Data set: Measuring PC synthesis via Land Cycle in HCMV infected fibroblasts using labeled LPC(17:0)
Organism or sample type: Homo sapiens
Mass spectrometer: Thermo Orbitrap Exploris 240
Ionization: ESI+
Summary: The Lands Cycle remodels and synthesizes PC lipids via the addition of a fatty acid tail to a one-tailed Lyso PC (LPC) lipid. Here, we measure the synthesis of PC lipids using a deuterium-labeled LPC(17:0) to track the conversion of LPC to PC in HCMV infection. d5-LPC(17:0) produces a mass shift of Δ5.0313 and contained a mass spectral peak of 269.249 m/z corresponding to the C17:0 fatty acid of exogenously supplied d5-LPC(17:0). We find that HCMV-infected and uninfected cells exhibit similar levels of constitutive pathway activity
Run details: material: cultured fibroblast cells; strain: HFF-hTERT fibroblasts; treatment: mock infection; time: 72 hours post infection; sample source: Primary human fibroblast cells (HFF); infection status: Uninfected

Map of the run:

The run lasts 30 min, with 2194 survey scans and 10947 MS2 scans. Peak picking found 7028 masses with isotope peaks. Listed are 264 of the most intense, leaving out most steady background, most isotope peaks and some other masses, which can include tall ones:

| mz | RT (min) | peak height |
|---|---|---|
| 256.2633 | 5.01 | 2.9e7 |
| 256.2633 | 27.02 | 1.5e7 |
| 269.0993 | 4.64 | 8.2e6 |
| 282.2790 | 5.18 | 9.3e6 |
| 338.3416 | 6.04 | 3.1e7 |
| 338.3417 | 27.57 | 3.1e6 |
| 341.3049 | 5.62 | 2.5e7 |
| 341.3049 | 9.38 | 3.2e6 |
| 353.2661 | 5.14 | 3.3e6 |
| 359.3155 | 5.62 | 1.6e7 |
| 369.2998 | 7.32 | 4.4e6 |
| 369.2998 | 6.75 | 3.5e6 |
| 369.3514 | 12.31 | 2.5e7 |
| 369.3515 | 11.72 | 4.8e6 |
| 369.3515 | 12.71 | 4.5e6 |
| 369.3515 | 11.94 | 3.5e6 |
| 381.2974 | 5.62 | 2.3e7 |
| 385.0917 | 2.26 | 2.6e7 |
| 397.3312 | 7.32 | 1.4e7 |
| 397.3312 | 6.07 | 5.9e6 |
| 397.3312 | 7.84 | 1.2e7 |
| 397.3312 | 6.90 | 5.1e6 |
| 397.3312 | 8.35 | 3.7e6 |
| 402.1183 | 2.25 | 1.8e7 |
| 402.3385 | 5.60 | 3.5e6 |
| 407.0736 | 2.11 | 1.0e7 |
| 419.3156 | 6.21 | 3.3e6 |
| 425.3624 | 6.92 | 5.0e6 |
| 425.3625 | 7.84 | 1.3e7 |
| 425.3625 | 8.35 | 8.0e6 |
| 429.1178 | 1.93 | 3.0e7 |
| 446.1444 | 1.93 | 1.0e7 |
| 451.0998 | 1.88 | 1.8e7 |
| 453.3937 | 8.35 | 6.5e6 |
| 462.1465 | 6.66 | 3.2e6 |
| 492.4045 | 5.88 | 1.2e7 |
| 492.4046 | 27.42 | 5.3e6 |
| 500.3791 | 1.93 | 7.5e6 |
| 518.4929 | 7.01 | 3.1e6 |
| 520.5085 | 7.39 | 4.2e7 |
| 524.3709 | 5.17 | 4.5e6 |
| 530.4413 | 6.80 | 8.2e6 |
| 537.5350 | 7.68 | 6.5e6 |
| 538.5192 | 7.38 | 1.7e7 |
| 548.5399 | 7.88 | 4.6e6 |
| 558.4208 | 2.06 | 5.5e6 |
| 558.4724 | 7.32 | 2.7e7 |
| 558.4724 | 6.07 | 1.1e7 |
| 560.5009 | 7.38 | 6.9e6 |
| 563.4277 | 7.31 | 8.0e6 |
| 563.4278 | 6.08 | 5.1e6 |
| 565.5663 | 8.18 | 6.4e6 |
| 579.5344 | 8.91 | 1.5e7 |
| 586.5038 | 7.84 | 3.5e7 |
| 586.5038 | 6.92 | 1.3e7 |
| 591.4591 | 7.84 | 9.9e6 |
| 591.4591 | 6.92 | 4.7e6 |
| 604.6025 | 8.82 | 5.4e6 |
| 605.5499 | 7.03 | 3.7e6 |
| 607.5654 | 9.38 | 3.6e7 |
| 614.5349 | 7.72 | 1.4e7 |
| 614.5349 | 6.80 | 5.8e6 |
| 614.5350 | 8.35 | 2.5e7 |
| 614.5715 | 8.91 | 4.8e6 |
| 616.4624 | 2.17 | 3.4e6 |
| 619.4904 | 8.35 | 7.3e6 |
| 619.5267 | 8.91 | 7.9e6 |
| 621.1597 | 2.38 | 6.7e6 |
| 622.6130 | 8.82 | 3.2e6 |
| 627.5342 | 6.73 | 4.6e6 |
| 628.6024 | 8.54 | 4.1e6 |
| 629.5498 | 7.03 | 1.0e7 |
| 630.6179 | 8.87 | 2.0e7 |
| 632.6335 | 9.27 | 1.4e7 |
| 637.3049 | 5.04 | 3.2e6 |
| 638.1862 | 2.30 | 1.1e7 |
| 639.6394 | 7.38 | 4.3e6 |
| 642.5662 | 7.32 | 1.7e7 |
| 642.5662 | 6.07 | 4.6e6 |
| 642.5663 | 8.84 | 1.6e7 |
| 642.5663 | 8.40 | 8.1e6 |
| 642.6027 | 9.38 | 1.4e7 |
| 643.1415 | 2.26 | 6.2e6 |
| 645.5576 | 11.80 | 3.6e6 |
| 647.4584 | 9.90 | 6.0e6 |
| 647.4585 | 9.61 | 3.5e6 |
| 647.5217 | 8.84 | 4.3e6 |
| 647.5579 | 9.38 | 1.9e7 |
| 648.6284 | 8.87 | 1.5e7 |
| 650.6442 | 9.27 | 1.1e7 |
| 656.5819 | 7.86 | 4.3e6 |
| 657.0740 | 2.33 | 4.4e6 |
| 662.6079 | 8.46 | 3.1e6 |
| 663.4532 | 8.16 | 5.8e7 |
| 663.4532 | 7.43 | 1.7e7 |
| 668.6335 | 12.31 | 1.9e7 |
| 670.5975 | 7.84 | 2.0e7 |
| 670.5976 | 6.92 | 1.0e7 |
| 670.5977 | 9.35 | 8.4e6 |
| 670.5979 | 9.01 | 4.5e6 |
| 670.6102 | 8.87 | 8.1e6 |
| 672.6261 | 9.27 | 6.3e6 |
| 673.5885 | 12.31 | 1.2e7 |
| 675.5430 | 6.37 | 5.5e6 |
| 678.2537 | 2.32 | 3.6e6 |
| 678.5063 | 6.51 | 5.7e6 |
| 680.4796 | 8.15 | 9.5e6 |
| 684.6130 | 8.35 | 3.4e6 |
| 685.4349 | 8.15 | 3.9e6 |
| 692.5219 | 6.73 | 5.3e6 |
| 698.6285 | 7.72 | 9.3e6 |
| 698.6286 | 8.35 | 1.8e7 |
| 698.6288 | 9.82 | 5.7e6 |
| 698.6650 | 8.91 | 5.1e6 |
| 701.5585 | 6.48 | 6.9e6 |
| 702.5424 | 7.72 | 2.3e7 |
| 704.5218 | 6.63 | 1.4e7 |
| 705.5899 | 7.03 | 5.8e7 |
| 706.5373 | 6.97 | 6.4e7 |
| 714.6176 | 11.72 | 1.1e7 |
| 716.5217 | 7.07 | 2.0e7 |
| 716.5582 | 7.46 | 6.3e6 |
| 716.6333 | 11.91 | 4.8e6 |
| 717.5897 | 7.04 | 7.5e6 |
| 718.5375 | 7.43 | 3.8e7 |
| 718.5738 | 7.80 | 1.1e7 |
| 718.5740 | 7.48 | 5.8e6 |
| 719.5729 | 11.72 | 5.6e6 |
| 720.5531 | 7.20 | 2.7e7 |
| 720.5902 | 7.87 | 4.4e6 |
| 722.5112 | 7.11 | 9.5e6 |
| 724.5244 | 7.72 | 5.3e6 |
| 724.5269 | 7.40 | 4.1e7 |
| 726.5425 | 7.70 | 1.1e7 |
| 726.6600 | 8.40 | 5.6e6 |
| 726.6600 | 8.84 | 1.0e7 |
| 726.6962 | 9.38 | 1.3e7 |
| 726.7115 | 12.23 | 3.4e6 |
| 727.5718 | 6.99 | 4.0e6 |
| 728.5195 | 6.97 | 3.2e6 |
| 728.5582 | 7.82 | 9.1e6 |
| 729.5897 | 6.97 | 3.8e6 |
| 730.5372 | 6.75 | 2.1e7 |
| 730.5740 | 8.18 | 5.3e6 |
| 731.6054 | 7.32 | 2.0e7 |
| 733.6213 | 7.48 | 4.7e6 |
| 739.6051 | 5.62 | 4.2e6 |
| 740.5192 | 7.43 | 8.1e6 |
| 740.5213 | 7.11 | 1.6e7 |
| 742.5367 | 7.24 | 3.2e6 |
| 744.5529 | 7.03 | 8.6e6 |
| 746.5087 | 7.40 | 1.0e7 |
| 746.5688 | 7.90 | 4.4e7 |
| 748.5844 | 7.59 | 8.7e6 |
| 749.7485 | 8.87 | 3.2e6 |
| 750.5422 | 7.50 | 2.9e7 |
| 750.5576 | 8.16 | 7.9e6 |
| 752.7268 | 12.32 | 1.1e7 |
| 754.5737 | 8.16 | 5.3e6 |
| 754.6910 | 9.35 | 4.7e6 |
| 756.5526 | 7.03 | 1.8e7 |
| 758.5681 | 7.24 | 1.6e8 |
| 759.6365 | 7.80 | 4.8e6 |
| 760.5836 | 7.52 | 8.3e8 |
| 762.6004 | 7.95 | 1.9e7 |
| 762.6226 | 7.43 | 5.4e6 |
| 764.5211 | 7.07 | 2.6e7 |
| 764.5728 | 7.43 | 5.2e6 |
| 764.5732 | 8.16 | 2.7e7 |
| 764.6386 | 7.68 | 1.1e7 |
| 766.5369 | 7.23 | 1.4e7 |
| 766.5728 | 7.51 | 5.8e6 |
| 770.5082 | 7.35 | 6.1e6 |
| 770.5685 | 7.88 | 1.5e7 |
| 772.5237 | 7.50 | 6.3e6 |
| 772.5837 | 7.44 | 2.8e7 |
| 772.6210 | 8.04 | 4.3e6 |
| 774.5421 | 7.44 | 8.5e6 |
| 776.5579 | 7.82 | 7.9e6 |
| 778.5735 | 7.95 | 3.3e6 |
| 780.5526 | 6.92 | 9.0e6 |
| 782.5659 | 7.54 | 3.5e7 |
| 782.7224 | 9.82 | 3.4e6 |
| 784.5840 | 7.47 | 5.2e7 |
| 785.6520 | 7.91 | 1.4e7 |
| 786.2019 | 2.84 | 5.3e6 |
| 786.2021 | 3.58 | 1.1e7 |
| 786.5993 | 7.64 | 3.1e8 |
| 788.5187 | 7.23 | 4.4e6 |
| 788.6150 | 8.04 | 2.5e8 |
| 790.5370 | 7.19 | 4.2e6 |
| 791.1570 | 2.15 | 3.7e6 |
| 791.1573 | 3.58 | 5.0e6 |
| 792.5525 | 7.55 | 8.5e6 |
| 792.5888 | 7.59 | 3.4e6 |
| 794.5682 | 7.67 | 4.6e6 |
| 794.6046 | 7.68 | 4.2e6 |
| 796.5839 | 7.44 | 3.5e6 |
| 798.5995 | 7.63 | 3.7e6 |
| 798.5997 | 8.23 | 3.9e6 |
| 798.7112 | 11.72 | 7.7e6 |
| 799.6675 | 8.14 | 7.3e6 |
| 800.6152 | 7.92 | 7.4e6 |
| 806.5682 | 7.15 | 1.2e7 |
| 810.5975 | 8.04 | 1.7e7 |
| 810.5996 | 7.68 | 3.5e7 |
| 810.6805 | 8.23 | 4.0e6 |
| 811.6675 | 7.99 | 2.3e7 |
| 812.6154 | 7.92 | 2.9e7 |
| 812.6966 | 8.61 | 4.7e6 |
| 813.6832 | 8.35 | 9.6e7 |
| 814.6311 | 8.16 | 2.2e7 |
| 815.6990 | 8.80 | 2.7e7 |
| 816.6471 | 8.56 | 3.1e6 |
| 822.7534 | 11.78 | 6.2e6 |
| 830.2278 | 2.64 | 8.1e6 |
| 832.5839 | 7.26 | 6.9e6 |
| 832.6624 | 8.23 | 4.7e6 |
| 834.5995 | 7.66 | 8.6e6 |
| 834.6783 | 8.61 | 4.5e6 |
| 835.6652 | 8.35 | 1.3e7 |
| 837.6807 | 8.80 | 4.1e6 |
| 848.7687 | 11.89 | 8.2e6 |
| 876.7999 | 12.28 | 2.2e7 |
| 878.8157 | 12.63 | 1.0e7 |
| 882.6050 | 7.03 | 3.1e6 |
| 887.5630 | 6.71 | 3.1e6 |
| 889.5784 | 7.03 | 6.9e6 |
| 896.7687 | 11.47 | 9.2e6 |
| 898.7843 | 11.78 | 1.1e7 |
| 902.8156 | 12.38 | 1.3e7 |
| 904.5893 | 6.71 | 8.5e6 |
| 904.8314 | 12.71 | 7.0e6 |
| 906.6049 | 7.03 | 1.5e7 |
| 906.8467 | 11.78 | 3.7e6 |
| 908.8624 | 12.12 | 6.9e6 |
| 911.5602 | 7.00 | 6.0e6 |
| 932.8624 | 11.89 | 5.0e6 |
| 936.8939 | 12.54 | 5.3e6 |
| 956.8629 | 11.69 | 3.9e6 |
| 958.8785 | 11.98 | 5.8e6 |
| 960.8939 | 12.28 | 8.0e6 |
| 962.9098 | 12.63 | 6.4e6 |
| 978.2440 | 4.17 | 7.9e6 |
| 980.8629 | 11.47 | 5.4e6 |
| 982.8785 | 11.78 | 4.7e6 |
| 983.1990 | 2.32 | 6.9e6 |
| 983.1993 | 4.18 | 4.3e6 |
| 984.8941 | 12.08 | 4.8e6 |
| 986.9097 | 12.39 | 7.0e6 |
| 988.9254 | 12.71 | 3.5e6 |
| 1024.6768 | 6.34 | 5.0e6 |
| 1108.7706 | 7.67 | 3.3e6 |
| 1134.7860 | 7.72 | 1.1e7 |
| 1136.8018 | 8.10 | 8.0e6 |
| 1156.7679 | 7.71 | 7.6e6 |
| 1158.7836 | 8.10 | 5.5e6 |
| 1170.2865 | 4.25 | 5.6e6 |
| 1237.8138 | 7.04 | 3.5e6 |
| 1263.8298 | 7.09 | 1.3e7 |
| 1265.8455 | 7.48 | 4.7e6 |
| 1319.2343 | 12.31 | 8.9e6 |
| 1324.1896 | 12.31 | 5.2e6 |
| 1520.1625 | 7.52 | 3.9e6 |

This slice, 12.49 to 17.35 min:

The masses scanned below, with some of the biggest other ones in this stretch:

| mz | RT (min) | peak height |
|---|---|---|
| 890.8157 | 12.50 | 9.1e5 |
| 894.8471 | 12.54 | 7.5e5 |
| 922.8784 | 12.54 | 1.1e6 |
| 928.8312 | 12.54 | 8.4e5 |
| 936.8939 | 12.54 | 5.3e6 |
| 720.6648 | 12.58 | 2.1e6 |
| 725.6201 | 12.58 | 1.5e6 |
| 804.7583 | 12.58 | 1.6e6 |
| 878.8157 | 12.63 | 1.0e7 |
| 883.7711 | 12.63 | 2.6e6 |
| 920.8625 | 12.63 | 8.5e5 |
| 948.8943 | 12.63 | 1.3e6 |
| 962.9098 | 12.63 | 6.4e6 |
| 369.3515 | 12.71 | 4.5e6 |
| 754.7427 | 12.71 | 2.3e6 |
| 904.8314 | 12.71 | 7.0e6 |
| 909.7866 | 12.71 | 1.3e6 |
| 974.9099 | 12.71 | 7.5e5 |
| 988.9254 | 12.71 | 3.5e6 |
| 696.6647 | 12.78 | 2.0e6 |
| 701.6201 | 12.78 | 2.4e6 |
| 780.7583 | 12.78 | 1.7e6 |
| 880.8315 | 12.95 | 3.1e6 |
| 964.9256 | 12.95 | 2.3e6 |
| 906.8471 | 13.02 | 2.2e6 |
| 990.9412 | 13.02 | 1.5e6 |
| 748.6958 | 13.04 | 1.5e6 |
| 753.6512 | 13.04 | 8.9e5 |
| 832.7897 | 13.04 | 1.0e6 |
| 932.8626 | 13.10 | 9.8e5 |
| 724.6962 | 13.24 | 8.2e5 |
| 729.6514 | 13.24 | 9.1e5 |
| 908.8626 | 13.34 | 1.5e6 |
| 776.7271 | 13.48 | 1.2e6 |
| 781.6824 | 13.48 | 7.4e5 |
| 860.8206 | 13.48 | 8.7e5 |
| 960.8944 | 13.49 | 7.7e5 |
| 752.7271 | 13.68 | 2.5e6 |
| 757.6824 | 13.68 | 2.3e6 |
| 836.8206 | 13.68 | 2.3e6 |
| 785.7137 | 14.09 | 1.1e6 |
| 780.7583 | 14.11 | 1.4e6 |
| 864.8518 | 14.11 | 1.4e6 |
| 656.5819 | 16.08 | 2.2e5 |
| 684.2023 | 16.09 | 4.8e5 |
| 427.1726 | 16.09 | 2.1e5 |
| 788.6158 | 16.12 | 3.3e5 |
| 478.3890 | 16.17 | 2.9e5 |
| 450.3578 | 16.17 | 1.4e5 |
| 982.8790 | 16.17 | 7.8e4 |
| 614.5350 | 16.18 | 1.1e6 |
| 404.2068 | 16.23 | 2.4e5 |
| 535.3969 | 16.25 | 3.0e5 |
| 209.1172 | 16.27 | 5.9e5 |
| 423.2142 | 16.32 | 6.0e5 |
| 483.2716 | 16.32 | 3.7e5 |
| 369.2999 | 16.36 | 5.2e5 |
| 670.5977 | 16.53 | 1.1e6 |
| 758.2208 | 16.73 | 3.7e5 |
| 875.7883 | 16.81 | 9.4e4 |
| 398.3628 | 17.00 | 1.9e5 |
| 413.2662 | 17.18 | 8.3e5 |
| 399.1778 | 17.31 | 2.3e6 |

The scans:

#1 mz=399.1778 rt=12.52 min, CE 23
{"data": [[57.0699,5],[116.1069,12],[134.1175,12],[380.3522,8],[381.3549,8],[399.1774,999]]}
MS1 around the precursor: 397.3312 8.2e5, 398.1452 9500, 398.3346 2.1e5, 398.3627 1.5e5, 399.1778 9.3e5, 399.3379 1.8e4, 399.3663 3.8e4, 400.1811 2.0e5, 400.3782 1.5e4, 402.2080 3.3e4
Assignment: Best ion formula, uncertain: C21H28NaO6+. Another ion of the same compound would help confirm this.

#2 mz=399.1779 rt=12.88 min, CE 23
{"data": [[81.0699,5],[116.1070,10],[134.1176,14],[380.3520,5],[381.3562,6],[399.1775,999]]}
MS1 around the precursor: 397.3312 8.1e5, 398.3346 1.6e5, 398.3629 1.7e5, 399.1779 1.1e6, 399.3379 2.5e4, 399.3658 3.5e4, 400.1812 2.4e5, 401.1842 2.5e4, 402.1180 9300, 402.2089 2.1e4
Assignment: Best ion formula, uncertain: C21H28NaO6+. Another ion of the same compound would help confirm this.

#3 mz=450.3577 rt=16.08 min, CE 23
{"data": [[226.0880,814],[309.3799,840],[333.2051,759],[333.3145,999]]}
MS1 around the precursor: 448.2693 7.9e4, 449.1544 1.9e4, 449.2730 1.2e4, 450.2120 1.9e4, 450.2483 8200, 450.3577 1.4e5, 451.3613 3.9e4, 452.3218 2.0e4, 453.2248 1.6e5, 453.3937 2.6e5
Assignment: The ion is C27H48NO4+.

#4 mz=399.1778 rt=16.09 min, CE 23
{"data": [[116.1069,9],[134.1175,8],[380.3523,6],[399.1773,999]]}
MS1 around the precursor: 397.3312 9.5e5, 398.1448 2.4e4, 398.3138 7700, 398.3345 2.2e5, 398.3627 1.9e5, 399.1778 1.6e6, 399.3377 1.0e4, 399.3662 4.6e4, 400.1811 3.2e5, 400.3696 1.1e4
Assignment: Best ion formula, uncertain: C21H28NaO6+. Another ion of the same compound would help confirm this.

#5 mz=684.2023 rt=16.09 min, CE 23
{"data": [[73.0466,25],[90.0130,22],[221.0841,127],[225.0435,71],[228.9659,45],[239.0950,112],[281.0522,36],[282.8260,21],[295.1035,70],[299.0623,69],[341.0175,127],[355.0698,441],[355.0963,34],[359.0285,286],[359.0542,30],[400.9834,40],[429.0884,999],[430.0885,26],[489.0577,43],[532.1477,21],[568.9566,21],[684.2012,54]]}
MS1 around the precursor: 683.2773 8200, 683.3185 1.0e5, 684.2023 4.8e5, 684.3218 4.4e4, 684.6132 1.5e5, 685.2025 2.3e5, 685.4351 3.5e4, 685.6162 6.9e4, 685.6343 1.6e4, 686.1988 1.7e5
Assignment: Reads as siloxane background ion. Estimated probability 0.95.

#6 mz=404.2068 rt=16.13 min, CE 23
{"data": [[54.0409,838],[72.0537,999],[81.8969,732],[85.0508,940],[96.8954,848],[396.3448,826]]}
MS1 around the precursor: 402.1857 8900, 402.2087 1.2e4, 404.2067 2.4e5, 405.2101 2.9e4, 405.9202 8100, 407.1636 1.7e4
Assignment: Best ion formula, uncertain: C22H30NO6+. This scan alone may not settle the call. Much of the strong signal is not assigned to this ion.

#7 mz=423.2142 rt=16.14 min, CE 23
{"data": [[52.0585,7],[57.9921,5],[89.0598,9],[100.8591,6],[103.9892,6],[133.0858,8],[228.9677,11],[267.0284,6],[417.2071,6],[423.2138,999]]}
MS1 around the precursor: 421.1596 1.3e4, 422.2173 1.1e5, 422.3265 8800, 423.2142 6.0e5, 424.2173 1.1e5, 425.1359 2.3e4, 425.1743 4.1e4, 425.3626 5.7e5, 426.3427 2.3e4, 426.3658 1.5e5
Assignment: Best ion formula, uncertain: C24H32NaO5+. Another ion of the same compound would help confirm this.

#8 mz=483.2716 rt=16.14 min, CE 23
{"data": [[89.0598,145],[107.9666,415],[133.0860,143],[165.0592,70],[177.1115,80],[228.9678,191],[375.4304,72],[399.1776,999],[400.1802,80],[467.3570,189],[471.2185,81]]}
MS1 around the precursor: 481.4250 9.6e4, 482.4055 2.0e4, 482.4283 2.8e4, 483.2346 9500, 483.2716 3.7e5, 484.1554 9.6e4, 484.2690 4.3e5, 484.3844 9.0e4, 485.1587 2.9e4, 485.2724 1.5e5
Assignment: Unknown.

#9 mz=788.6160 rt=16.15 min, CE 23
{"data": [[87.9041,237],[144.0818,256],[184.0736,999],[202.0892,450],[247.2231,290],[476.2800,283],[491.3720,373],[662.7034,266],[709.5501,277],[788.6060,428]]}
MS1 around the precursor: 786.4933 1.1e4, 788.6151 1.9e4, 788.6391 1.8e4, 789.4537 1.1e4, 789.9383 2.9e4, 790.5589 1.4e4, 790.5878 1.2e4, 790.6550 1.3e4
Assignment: [M+H]+ of PC 36:1, C44H86NO8P (rule-based lipid annotation).
Peaks: 184.0736 = C5H15NO4P+

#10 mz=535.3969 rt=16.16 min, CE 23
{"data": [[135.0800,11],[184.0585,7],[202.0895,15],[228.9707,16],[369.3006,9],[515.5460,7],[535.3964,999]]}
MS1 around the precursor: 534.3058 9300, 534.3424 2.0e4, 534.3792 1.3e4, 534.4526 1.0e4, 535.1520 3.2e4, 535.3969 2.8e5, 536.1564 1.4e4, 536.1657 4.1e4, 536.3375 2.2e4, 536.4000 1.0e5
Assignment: Best ion formula, uncertain: C30H56NaO6+. Another ion of the same compound would help confirm this.

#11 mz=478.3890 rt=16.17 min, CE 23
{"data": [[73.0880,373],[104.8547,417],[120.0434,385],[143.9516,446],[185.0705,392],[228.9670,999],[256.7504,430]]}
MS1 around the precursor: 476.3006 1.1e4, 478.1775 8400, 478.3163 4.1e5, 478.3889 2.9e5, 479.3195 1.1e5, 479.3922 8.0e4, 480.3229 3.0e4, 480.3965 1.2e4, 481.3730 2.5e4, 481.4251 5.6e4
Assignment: Best ion formula, uncertain: C29H52NO4+. This scan alone may not settle the call. Much of the strong signal is not assigned to this ion. The spectrum may be mixed.

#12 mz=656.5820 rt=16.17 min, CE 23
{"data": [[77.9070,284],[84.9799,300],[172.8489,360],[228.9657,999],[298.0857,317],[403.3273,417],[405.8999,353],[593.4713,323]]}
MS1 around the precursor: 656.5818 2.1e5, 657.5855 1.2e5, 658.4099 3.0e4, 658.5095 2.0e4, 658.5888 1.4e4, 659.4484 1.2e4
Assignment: Best ion formula, uncertain: C39H78NO6+. Much of the strong signal is not assigned to this ion.

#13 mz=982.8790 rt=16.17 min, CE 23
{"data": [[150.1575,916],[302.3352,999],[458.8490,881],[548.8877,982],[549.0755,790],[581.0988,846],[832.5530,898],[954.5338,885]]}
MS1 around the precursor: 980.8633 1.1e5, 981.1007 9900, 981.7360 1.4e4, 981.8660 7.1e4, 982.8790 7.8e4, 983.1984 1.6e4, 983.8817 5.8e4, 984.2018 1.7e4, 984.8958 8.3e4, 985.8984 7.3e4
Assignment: Best ion formula, uncertain: C63H116NO6+. Much of the strong signal is not assigned to this ion.

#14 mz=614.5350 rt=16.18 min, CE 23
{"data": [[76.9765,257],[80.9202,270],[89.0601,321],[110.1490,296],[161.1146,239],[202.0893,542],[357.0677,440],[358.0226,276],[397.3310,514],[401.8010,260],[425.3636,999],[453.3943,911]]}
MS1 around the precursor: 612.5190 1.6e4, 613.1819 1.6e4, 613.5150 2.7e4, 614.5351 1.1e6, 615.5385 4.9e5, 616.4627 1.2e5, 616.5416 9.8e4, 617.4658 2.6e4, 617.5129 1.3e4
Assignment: C36H72NO6+; most likely C36H68O6 as [M+NH4]+. No structure assigned. Estimated probability 0.81.
Peaks: 453.3943 = C28H53O4+ | 425.3636 = C26H49O4+ | 397.3310 = C24H45O4+

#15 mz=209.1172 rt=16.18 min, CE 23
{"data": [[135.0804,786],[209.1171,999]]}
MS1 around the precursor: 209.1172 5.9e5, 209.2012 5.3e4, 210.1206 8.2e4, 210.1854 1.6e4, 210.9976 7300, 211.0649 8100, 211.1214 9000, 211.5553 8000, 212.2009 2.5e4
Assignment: C12H17O3+; most likely C12H16O3 as [M+H]+. No structure assigned. Estimated probability 0.84.
Peaks: 209.1171 = precursor | 135.0804 = C9H11O+ (C3H6O2 lost)

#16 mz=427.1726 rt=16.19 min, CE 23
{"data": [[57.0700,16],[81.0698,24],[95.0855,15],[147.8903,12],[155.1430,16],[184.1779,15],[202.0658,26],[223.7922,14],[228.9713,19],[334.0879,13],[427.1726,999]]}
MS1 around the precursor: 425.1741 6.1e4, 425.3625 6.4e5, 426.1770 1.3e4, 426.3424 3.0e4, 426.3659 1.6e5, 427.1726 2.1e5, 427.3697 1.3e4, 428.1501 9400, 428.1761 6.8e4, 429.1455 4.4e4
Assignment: Best ion formula, uncertain: C22H28NaO7+. This scan alone may not settle the call.

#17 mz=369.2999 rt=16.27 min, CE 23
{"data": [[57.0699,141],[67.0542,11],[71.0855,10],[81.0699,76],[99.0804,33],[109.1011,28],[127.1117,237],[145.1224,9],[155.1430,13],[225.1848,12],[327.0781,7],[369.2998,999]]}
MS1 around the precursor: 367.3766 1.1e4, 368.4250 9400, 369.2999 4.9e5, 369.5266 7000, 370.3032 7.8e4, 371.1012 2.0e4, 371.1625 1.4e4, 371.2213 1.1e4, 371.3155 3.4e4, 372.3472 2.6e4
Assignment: Best ion formula, uncertain: C22H41O4+.
Peaks: 369.2998 = precursor | 225.1848 = C14H25O2+ | 155.1430 = C10H19O+ | 127.1117 = C8H15O+ | 109.1011 = C8H13+ | 99.0804 = C6H11O+ | 81.0699 = C6H9+ | 71.0855 = C5H11+ | 67.0542 = C5H7+ | 57.0699 = C4H9+

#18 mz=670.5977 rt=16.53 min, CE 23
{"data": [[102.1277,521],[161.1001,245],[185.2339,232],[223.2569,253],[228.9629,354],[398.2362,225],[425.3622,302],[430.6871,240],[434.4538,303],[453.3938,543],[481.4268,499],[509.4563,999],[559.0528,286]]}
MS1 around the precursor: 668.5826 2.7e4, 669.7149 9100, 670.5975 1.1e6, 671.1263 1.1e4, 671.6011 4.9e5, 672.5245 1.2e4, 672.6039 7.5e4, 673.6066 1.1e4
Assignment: The ion is C40H80NO6+. This scan alone may not settle the call.

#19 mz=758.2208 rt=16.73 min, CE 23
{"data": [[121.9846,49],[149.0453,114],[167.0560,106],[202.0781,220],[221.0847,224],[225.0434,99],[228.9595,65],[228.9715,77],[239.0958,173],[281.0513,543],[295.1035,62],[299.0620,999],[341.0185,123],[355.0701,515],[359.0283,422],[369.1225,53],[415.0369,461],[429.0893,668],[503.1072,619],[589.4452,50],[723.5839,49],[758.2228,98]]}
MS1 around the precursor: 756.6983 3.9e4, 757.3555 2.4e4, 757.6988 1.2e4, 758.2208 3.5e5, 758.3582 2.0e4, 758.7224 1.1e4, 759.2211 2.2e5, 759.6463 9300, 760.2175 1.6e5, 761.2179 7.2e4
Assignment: Unknown.

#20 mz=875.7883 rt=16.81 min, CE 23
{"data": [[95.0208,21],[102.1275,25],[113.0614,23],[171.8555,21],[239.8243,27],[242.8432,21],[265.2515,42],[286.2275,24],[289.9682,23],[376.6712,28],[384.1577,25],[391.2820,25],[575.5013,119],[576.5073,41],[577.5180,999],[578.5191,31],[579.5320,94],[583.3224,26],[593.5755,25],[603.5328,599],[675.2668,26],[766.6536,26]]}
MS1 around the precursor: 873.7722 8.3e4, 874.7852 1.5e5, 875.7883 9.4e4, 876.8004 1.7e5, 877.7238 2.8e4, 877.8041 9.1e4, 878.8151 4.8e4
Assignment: Best ion formula, uncertain: C55H104NO6+.

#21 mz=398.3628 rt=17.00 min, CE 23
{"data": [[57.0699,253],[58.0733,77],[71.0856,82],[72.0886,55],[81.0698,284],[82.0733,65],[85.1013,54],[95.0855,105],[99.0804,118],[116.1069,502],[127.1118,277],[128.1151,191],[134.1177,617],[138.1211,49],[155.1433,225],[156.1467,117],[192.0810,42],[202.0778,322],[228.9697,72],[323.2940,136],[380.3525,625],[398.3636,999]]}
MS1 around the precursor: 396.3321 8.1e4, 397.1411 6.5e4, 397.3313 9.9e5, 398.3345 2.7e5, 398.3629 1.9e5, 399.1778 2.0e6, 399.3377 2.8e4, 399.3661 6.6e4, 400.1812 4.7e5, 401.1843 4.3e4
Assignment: C24H48NO3+; most likely C24H47NO3 as [M+H]+. No structure assigned. Estimated probability 0.94.
Peaks: 398.3636 = precursor | 380.3525 = C24H46NO2+ (H2O lost) | 323.2940 = C21H39O2+ (C3H9NO lost) | 155.1433 = C10H19O+ | 134.1177 = C6H16NO2+ | 127.1118 = C8H15O+ | 116.1069 = C6H14NO+ | 99.0804 = C6H11O+ | 95.0855 = C7H11+ | 85.1013 = C6H13+ | 81.0698 = C6H9+ | 71.0856 = C5H11+ | 57.0699 = C4H9+

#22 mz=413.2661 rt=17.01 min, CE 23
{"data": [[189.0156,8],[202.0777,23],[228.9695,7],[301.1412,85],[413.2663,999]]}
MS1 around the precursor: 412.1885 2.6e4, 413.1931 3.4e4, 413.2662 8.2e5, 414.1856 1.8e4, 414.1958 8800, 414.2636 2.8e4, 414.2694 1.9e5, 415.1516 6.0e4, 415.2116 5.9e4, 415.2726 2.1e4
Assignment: Tentatively Dioctyl Phthalate, CCCCCCCCOC(=O)c1ccccc1C(=O)OCCCCCCCC or a related isomer (C24H38O4, [M+Na]+). Estimated probability 0.62. Likely class: Benzene and substituted derivatives.
Peaks: 413.2663 = precursor | 301.1412 = C16H22NaO4+ | 189.0156 = C8H6NaO4+
Candidates for C24H38O4 [M+Na]+, with the chance of each: 0.48 Dioctyl Phthalate, CCCCCCCCOC(=O)c1ccccc1C(=O)OCCCCCCCC | 0.09 Diisooctyl phthalate, CC(C)CCCCCOC(=O)c1ccccc1C(=O)OCCCCCC(C)C | 0.43 not listed

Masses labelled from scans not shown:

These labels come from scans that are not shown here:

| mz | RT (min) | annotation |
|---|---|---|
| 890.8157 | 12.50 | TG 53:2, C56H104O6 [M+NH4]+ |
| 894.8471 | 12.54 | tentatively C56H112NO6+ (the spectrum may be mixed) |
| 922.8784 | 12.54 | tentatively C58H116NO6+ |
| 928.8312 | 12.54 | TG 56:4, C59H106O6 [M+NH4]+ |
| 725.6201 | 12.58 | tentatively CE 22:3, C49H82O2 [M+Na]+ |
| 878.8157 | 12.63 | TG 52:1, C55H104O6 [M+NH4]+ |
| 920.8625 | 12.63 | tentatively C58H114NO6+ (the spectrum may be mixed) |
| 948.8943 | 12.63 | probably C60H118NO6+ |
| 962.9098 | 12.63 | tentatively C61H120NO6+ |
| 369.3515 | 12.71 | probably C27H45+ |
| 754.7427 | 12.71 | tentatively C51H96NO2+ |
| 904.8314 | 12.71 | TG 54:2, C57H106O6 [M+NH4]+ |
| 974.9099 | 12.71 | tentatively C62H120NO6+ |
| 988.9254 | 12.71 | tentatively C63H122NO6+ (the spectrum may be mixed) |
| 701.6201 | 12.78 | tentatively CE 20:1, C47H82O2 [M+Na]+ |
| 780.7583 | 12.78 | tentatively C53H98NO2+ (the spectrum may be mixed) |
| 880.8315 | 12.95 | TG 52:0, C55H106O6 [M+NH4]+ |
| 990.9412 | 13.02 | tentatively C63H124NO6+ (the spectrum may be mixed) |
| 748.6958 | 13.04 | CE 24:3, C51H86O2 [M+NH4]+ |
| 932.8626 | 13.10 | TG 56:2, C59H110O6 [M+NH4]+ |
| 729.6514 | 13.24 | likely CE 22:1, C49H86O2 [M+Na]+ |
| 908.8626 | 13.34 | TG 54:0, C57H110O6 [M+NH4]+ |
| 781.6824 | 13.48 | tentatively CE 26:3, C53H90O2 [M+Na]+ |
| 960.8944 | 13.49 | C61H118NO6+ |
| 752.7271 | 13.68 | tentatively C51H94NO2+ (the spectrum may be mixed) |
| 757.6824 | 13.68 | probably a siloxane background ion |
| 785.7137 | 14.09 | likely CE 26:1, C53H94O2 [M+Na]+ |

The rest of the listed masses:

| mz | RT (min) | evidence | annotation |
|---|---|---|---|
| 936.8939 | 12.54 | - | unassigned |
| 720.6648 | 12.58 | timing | probably [M+NH4]+ of the molecule that gives 725.6201 (tentatively CE 22:3) |
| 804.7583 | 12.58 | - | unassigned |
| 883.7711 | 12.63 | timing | probably [M+Na]+ of the molecule that gives 878.8157 (TG 52:1) |
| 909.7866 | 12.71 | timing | probably [M+Na]+ of the molecule that gives 904.8314 (TG 54:2) |
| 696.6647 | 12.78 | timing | probably [M+NH4]+ of the molecule that gives 701.6201 (tentatively CE 20:1) |
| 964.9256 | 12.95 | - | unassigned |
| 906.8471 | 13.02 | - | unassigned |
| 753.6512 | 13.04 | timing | probably [M+Na]+ of the molecule that gives 748.6958 (CE 24:3) |
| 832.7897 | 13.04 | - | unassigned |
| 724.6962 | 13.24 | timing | probably [M+NH4]+ of the molecule that gives 729.6514 (likely CE 22:1) |
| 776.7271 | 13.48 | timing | probably [M+NH4]+ of the molecule that gives 781.6824 (tentatively CE 26:3) |
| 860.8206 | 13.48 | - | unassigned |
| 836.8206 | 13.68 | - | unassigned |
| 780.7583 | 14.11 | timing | probably [M+NH4]+ of the molecule that gives 785.7137 (likely CE 26:1) |
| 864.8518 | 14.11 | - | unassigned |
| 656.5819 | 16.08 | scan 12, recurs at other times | tentatively C39H78NO6+ (the spectrum may be mixed) (perhaps background, or a peak's tail) |
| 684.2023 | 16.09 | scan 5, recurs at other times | probably a siloxane background ion (perhaps background, or a peak's tail) |
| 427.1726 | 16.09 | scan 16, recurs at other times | tentatively C22H28NaO7+ (perhaps background, or a peak's tail) |
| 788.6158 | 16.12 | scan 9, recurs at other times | PC 36:1, C44H86NO8P [M+H]+ (perhaps background, or a peak's tail) |
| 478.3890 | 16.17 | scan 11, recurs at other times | tentatively C29H52NO4+ (the spectrum may be mixed) (perhaps background, or a peak's tail) |
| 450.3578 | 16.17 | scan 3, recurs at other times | probably C27H48NO4+ (perhaps background, or a peak's tail) |
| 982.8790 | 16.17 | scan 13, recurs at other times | tentatively C63H116NO6+ (the spectrum may be mixed) (perhaps background, or a peak's tail) |
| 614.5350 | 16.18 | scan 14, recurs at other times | probably C36H68O6 [M+NH4]+ (perhaps background, or a peak's tail) |
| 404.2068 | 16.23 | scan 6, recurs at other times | tentatively C22H30NO6+ (the spectrum may be mixed) (perhaps background, or a peak's tail) |
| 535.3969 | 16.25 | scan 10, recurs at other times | tentatively C30H56NaO6+ (perhaps background, or a peak's tail) |
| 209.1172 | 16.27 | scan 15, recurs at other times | probably C12H16O3 [M+H]+ (perhaps background, or a peak's tail) |
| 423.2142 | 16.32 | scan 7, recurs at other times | tentatively C24H32NaO5+ (perhaps background, or a peak's tail) |
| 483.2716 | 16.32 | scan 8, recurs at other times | unassigned (perhaps background, or a peak's tail) |
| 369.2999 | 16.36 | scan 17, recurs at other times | tentatively C22H41O4+ (perhaps background, or a peak's tail) |
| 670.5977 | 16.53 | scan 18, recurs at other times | probably C40H80NO6+ (perhaps background, or a peak's tail) |
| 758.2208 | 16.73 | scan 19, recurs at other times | unassigned (perhaps background, or a peak's tail) |
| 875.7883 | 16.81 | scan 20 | perhaps an isotope peak of C55H104NO6+ |
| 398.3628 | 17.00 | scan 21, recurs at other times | probably C24H47NO3 [M+H]+ (perhaps background, or a peak's tail) |
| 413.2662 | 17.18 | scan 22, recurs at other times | tentatively Dioctyl Phthalate or an isomer, C24H38O4 [M+Na]+, usually a lab contaminant (perhaps background, or a peak's tail) |
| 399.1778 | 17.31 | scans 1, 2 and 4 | tentatively C21H28NaO6+ |

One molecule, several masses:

- At 12.58 min, 2 masses probably come from one molecule, tentatively CE 22:3 (C49H82O2): 725.6201 [M+Na]+ and 720.6648 [M+NH4]+.
- At 12.63 min, 2 masses probably come from one molecule, TG 52:1 (C55H104O6): 878.8157 [M+NH4]+ and 883.7711 [M+Na]+.
- At 12.71 min, 2 masses probably come from one molecule, TG 54:2 (C57H106O6): 904.8314 [M+NH4]+ and 909.7866 [M+Na]+.
- At 12.78 min, 2 masses probably come from one molecule, tentatively CE 20:1 (C47H82O2): 701.6201 [M+Na]+ and 696.6647 [M+NH4]+.
- At 13.04 min, 2 masses probably come from one molecule, CE 24:3 (C51H86O2): 748.6958 [M+NH4]+ and 753.6512 [M+Na]+.
- At 13.24 min, 2 masses probably come from one molecule, likely CE 22:1 (C49H86O2): 729.6514 [M+Na]+ and 724.6962 [M+NH4]+.
- At 13.48 min, 2 masses probably come from one molecule, tentatively CE 26:3 (C53H90O2): 781.6824 [M+Na]+ and 776.7271 [M+NH4]+.
- At 14.09 min, 2 masses probably come from one molecule, likely CE 26:1 (C53H94O2): 785.7137 [M+Na]+ and 780.7583 [M+NH4]+.